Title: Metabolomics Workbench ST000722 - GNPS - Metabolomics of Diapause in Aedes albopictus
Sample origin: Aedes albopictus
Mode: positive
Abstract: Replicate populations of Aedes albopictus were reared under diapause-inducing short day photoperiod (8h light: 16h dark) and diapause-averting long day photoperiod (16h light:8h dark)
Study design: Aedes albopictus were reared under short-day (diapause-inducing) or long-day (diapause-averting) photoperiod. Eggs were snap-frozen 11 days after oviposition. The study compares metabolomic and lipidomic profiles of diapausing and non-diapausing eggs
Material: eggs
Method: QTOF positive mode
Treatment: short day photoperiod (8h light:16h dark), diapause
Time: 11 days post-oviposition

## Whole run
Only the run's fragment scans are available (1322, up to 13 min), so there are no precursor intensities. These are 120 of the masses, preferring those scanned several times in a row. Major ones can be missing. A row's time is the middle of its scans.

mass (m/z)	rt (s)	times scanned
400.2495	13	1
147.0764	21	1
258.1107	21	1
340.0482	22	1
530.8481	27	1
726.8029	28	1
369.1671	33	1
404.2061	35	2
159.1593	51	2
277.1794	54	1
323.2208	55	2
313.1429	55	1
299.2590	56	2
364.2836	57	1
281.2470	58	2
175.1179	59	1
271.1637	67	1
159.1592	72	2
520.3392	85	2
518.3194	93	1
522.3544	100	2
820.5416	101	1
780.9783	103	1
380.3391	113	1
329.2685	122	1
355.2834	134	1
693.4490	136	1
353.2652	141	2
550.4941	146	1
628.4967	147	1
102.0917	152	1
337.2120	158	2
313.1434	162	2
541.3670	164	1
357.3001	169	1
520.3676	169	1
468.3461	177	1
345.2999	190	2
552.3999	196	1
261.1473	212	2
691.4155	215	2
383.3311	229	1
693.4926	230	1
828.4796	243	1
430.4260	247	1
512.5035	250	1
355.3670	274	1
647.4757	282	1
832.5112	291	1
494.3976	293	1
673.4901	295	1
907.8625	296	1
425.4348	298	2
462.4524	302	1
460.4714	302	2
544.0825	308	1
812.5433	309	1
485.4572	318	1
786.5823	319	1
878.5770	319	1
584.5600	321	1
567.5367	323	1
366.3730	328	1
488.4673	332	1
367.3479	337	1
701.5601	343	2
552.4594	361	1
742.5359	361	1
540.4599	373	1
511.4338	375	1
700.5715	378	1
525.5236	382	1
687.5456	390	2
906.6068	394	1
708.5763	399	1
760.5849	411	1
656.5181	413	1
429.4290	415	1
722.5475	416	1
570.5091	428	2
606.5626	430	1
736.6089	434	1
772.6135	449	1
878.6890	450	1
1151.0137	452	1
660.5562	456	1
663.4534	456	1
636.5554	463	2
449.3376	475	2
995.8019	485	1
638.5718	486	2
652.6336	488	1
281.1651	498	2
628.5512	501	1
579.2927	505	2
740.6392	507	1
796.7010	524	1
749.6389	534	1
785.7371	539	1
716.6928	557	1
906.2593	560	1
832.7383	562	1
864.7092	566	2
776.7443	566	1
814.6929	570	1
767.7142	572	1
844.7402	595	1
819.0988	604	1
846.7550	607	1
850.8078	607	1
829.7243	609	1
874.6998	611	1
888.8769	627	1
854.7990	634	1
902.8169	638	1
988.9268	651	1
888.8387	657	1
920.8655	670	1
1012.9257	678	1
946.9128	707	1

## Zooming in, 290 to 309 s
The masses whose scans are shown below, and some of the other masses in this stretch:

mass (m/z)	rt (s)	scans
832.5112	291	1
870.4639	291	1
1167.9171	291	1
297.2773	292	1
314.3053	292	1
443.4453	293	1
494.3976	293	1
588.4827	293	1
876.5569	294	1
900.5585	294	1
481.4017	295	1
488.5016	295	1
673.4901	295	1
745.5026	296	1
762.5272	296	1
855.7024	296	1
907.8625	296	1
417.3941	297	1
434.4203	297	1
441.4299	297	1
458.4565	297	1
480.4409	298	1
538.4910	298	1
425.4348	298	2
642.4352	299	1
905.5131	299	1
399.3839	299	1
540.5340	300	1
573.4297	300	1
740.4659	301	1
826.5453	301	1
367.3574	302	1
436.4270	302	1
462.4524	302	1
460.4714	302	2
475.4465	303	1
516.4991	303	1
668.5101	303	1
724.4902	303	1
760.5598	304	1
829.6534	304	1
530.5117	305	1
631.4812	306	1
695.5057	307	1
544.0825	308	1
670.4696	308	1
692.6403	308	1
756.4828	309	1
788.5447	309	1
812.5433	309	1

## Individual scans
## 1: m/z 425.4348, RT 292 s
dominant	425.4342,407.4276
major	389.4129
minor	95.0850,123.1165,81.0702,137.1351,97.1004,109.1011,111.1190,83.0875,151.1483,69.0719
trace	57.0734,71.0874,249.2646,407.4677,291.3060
Composition C28H57O2+; not identified further. This ion alone may not settle the call. (p = 0.94).
Peak assignments:
  425.4342 C28H57O2+ precursor
  389.4129 C28H53+ (2 H2O lost)
  151.1483 C11H19+
  123.1165 C9H15+
  109.1011 C8H13+
  97.1004 C7H13+
  95.0850 C7H11+
  81.0702 C6H9+

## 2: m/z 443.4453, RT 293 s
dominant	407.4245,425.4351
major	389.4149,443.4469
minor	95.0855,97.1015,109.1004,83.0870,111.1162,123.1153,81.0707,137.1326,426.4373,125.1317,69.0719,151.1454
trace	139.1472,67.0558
Ion C28H59O3+, likely [M+H]+ of C28H58O3; structure open. (p = 0.98). Likely class: Fatty Acyls.
Possible structures for C28H58O3 [M+H]+ (probability):
  octacosane-1,3,27-triol, CC(O)CCCCCCCCCCCCCCCCCCCCCCCC(O)CCO (8%)
  octacosane-1,10,28-triol, OCCCCCCCCCCCCCCCCCCC(O)CCCCCCCCCO (7%)
  not listed (85%)
Peak assignments:
  443.4469 C28H59O3+ precursor
  425.4351 C28H57O2+ (H2O lost)
  407.4245 C28H55O+ (2 H2O lost)
  389.4149 C28H53+ (3 H2O lost)
  137.1326 C10H17+
  125.1317 C9H17+
  111.1162 C8H15+
  109.1004 C8H13+
  97.1015 C7H13+
  95.0855 C7H11+
  81.0707 C6H9+

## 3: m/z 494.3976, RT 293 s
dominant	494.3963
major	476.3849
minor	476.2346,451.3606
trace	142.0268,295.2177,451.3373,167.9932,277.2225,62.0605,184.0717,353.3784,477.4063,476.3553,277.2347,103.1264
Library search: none. Formula: undetermined. Precursor loses H2O to 476.3849. Small ions: 62.0605 C2H8NO+.

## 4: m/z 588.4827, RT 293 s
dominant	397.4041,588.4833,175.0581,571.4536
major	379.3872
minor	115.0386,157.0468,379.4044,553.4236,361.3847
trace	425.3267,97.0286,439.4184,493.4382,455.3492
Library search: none. Formula: undetermined. Precursor loses NH3 to 571.4536. Small ions: 115.0386 C5H7O3+.

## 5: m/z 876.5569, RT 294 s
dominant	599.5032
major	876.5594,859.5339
Ion C45H83NO13P+, likely [M+NH4]+ of C45H79O13P; structure open. (p = 0.82). Likely class: Glycerophospholipids.
Peak assignments:
  876.5594 C45H83NO13P+ precursor
  859.5339 C45H80O13P+ (NH3 lost)
  599.5032 C39H67O4+

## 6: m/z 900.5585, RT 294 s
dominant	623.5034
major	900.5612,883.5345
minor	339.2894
Ion C47H83NO13P+, likely [M+NH4]+ of C47H79O13P; structure open. (p = 0.97). Likely class: Glycerophospholipids.
Peak assignments:
  900.5612 C47H83NO13P+ precursor
  883.5345 C47H80O13P+ (NH3 lost)
  339.2894 C21H39O3+

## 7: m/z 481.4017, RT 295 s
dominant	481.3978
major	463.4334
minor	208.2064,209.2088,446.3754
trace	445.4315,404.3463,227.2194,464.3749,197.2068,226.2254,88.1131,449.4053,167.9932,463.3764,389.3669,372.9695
Comes out with scan 2, and together they fit one molecule, C28H58O3, as [M+H]+ there and [M+K]+ here. So this ion is probably C28H58KO3+.

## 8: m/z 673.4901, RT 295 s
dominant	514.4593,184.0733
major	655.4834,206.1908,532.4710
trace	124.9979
Composition C36H70N2O7P+; not identified further. (p = 0.97).
Peak assignments:
  655.4834 C36H68N2O6P+ (H2O lost)
  532.4710 C34H62NO3+ (C2H8NO4P lost)
  514.4593 C34H60NO2+
  206.1908 C14H24N+
  184.0733 C5H15NO4P+

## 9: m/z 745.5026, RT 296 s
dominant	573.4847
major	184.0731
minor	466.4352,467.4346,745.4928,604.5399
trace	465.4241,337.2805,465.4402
Best ion formula, uncertain: C40H74O10P+.
Peak assignments:
  745.4928 C40H74O10P+ precursor
  573.4847 C37H65O4+ (C3H9O6P lost)

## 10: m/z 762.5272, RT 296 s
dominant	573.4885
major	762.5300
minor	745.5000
Ion C40H77NO10P+, likely [M+NH4]+ of C40H73O10P; structure open. (p = 0.97). Likely class: Glycerophospholipids.
Peak assignments:
  762.5300 C40H77NO10P+ precursor
  745.5000 C40H74O10P+ (NH3 lost)
  573.4885 C37H65O4+

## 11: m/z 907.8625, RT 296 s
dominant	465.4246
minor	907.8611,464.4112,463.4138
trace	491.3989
Appears at about the same time as scan 2, and together they fit one molecule, C28H58O3, as [M+H]+ there and [2M+Na]+ here. The ion is then C56H116NaO6+.
Peak assignments:
  907.8611 C56H116NaO6+ precursor
  465.4246 C28H58NaO3+

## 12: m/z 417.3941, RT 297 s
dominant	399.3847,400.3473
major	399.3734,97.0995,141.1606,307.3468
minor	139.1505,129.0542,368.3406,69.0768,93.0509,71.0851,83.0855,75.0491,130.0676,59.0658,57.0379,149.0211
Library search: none. Formula: undetermined. Precursor loses H2O to 399.3847. Small ions: 83.0855 C6H11+, 71.0851 C5H11+.

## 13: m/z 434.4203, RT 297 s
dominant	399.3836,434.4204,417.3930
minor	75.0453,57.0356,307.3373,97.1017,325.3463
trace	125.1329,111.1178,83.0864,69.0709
Ion C25H56NO4+, likely [M+NH4]+ of C25H52O4; structure open. (p = 0.99).
Possible structures for C25H52O4 [M+NH4]+ (probability):
  3-[(2R)-2-hydroxydocosoxy]propane-1,2-diol, CCCCCCCCCCCCCCCCCCCCC(O)COCC(O)CO (45%)
  not listed (55%)
Peak assignments:
  434.4204 C25H56NO4+ precursor
  417.3930 C25H53O4+ (NH3 lost)
  399.3836 C25H51O3+ (H2O + NH3 lost)
  325.3463 C22H45O+
  307.3373 C22H43+
  97.1017 C7H13+

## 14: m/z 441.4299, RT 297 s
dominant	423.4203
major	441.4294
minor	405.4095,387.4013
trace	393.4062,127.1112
Composition C28H57O3+; not identified further. (p = 1.00). Likely class: Fatty Acyls.
Peak assignments:
  441.4294 C28H57O3+ precursor
  423.4203 C28H55O2+ (H2O lost)
  405.4095 C28H53O+ (2 H2O lost)

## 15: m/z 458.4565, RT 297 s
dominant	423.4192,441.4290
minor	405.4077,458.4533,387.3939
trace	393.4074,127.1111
Composition C28H60NO3+; not identified further. (p = 1.00).
Peak assignments:
  458.4533 C28H60NO3+ precursor
  441.4290 C28H57O3+ (NH3 lost)
  423.4192 C28H55O2+ (H2O + NH3 lost)
  405.4077 C28H53O+ (2 H2O + NH3 lost)

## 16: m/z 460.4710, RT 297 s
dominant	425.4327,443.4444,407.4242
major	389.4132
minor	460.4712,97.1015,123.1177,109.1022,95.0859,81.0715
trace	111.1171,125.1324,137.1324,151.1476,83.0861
Ion C28H62NO3+, likely [M+NH4]+ of C28H58O3; structure open. (p = 0.86). Likely class: Fatty Acyls.
Possible structures for C28H58O3 [M+NH4]+ (probability):
  OCCCCCCCCCCCCCCCCCCCCCCCCCCC(O)CO (in silico) (9%)
  octacosane-1,3,27-triol, CC(O)CCCCCCCCCCCCCCCCCCCCCCCC(O)CCO (9%)
  not listed (82%)
Peak assignments:
  460.4712 C28H62NO3+ precursor
  443.4444 C28H59O3+ (NH3 lost)
  425.4327 C28H57O2+ (H2O + NH3 lost)
  407.4242 C28H55O+ (2 H2O + NH3 lost)
  389.4132 C28H53+
  97.1015 C7H13+
  95.0859 C7H11+

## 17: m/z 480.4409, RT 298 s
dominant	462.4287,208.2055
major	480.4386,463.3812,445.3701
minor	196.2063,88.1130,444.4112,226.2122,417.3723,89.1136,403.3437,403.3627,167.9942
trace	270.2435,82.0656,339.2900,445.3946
Composition C28H59NNaO3+; not identified further. This ion alone may not settle the call. (p = 0.92).
Peak assignments:
  480.4386 C28H59NNaO3+ precursor
  462.4287 C28H57NNaO2+ (H2O lost)
  208.2055 C14H26N+
  196.2063 C13H26N+

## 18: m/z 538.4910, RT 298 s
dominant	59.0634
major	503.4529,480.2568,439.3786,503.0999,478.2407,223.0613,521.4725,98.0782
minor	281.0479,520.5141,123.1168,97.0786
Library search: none. Formula: undetermined. Precursor loses H2O + NH3 to 503.4529. Small ions: 123.1168 C9H15+.

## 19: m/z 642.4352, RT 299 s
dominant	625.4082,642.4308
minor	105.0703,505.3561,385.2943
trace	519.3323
Best ion formula, uncertain: C38H60NO7+. (p = 0.51).
Possible structures for C38H56O7 [M+NH4]+ (probability):
  CCCCCCCCCCCCCCCC(=O)OCC(O)C1OC(c2ccc(C)cc2)OC2COC(c3ccc(C)cc3)OC21 (in silico) (10%)
  not listed (90%)
Peak assignments:
  642.4308 C38H60NO7+ precursor
  625.4082 C38H57O7+ (NH3 lost)
  385.2943 C22H41O5+
  105.0703 C8H9+

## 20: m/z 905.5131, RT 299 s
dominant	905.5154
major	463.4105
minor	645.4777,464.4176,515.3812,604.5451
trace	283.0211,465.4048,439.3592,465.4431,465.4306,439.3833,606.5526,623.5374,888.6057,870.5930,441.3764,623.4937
Likely the lipid PI 38:6 (C47H79O13P, [M+Na]+). (p = 0.73).
Peak assignments:
  905.5154 C47H79NaO13P+ precursor
  604.5451 C39H72O4+•
  515.3812 C27H57NaO5P+
  465.4306 C30H57O3+
  463.4105 C28H56NaO3+

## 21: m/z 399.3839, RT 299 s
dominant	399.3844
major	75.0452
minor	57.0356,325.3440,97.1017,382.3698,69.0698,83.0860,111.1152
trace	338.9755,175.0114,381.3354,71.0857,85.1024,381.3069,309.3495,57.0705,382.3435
Comes out with scan 13, and the two masses fit one molecule, C25H52O4, as [M+NH4]+ there and [M+H-H2O]+ here. Without that clue: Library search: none. Formula: undetermined. Small ions: 97.1017 C7H13+, 83.0860 C6H11+, 71.0857 C5H11+, 69.0698 C5H9+, 57.0705 C4H9+.

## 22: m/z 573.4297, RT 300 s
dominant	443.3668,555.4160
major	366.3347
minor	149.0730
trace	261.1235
Ion C31H61N2O5S+, likely [M+H]+ of C31H60N2O5S; structure open. (p = 0.95).
Possible structures for C31H60N2O5S [M+H]+ (probability):
  CCCCCCCCCCCCCCCCCCCC(=O)SCCNC(=O)CCNC(=O)C(O)C(C)(C)CO (in silico) (21%)
  not listed (79%)
Peak assignments:
  555.4160 C31H59N2O4S+ (H2O lost)
  443.3668 C25H51N2O2S+ (C6H10O3 lost)
  366.3347 C23H44NO2+

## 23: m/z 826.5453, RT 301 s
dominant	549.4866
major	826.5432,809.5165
Likely the lipid PI 32:1 (C41H77O13P, [M+NH4]+). (p = 0.82).
Peak assignments:
  826.5432 C41H81NO13P+ precursor
  809.5165 C41H78O13P+ (NH3 lost)
  549.4866 C35H65O4+

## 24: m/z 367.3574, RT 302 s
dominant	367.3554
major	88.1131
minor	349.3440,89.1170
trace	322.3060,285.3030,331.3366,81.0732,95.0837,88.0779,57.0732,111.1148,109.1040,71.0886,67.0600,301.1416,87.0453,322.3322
Best ion formula, uncertain: C24H47O2+.

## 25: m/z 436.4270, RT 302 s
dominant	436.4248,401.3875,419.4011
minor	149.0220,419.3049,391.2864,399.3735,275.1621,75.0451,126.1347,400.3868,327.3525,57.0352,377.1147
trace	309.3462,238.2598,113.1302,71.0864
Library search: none. Tentative formulas, best first: C27H54N3O+ 0.79. If right, neutral C27H53N3O, [M+H]+. Under C27H54N3O+: assigned ions: 419.4011 C27H51N2O+, 401.3875 C27H49N2+. Precursor loses NH3 to 419.4011, H2O + NH3 to 401.3875.

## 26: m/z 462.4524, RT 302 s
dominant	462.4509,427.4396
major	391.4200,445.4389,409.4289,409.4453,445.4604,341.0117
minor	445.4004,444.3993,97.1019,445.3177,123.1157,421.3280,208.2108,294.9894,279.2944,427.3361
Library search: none. Formula: undetermined. Small ions: 97.1019 C7H13+.

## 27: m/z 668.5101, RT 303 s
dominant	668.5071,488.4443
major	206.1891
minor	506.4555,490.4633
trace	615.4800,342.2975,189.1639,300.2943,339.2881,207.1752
Composition C38H70NO8+; not identified further. (p = 0.92).
Peak assignments:
  668.5071 C38H70NO8+ precursor
  506.4555 C32H60NO3+ (C6H10O5 lost)
  490.4633 C32H60NO2+ (C6H10O6 lost)
  488.4443 C32H58NO2+ (C6H12O6 lost)
  206.1891 C14H24N+

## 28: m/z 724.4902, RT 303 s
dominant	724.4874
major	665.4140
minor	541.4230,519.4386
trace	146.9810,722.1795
Ion C38H72NNaO8P+, likely [M+Na]+ of C38H72NO8P; structure open. (p = 0.99). Likely class: Glycerophospholipids.
Peak assignments:
  724.4874 C38H72NNaO8P+ precursor
  665.4140 C35H63NaO8P+ (C3H9N lost)
  146.9810 C2H5NaO4P+

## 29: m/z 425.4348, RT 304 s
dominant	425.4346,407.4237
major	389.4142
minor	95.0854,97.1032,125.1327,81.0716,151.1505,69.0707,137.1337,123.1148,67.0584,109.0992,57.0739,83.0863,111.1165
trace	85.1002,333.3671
Elutes with scan 16, and the two masses fit one molecule, C28H58O3, as [M+NH4]+ there and [M+H-H2O]+ here. So this ion is probably C28H57O2+.
Possible structures for C28H56O2 [M+H]+ (probability):
  16-hydroxy-26-methylheptacosan-2-one, CC(=O)CCCCCCCCCCCCCC(O)CCCCCCCCCC(C)C (6%)
  cyclooctacosane-1,2-diol, OC1CCCCCCCCCCCCCCCCCCCCCCCCCCC1O (4%)
  not listed (90%)
Peak assignments:
  425.4346 C28H57O2+ precursor
  407.4237 C28H55O+ (H2O lost)
  389.4142 C28H53+ (2 H2O lost)
  125.1327 C9H17+
  111.1165 C8H15+
  95.0854 C7H11+
  85.1002 C6H13+
  83.0863 C6H11+
  69.0707 C5H9+

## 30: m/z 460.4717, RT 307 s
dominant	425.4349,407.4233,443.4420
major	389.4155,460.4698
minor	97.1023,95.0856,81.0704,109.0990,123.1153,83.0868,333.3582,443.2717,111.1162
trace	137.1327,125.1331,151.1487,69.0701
Ion C28H62NO3+, likely [M+NH4]+ of C28H58O3; structure open. (p = 0.86). Likely class: Fatty Acyls.
Possible structures for C28H58O3 [M+NH4]+ (probability):
  OCCCCCCCCCCCCCCCCCCCCCCCCCCC(O)CO (in silico) (9%)
  octacosane-1,3,27-triol, CC(O)CCCCCCCCCCCCCCCCCCCCCCCC(O)CCO (9%)
  not listed (82%)
Peak assignments:
  460.4698 C28H62NO3+ precursor
  425.4349 C28H57O2+ (H2O + NH3 lost)
  407.4233 C28H55O+ (2 H2O + NH3 lost)
  389.4155 C28H53+
  111.1162 C8H15+
  95.0856 C7H11+
  81.0704 C6H9+

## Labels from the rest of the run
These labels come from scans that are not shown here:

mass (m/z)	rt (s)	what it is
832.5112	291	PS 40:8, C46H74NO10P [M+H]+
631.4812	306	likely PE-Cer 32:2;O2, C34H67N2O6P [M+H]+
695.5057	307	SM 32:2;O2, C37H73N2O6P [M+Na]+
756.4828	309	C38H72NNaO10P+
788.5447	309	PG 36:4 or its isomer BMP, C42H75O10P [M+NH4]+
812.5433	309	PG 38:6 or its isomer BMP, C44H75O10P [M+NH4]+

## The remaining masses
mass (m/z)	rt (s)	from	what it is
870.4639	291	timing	probably [M+K]+ of the molecule that gives 832.5112 (PS 40:8)
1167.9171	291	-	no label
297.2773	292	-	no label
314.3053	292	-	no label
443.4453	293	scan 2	probably C28H58O3 [M+H]+
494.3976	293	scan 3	no label
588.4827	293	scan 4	no label
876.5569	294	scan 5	probably C45H79O13P [M+NH4]+
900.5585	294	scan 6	probably C47H79O13P [M+NH4]+
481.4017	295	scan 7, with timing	probably [M+K]+ of the molecule that gives 443.4453 (C28H58O3)
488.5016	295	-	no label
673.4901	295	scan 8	C36H70N2O7P+
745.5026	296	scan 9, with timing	probably [M+H]+ of the molecule that gives 762.5272 (C40H73O10P)
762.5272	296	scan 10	probably C40H73O10P [M+NH4]+
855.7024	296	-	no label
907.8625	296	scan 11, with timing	probably [2M+Na]+ of the molecule that gives 443.4453 (C28H58O3)
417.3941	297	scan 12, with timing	probably [M+H]+ of the molecule that gives 434.4203 (C25H52O4)
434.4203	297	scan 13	probably C25H52O4 [M+NH4]+
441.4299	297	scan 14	C28H57O3+
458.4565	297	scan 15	C28H60NO3+
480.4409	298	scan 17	probably C28H59NNaO3+
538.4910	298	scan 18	no label
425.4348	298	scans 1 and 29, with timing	probably [M+H-H2O]+ of the molecule that gives 460.4714 (C28H58O3)
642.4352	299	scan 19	tentatively C38H60NO7+
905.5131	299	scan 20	likely PI 38:6, C47H79O13P [M+Na]+
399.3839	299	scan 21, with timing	probably [M+H-H2O]+ of the molecule that gives 434.4203 (C25H52O4)
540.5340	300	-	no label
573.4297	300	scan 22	probably C31H60N2O5S [M+H]+
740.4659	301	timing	probably [M+K]+ of the molecule that gives 724.4902 (C38H72NO8P)
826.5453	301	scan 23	likely PI 32:1, C41H77O13P [M+NH4]+
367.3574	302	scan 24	tentatively C24H47O2+
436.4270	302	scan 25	no label
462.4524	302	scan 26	no label
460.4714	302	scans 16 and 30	probably C28H58O3 [M+NH4]+
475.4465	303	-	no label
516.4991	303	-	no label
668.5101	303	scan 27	C38H70NO8+
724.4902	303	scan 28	probably C38H72NO8P [M+Na]+
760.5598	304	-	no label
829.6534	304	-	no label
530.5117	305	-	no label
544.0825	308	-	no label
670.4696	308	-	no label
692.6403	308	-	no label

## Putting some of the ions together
- At 291 s, 2 masses probably come from one molecule, PS 40:8 (C46H74NO10P): 832.5112 [M+H]+ and 870.4639 [M+K]+.
- At 293 s, 3 masses probably come from one molecule, C28H58O3: 443.4453 [M+H]+, 481.4017 [M+K]+ and 907.8625 [2M+Na]+.
- At 296 s, 2 masses probably come from one molecule, C40H73O10P: 762.5272 [M+NH4]+ and 745.5026 [M+H]+.
- At 297 s, 3 masses probably come from one molecule, C25H52O4: 434.4203 [M+NH4]+, 417.3941 [M+H]+ and 399.3839 [M+H-H2O]+.
- At 302 s, 2 masses probably come from one molecule, C28H58O3: 460.4714 [M+NH4]+ and 425.4348 [M+H-H2O]+.
- At 303 s, 2 masses probably come from one molecule, C38H72NO8P: 724.4902 [M+Na]+ and 740.4659 [M+K]+.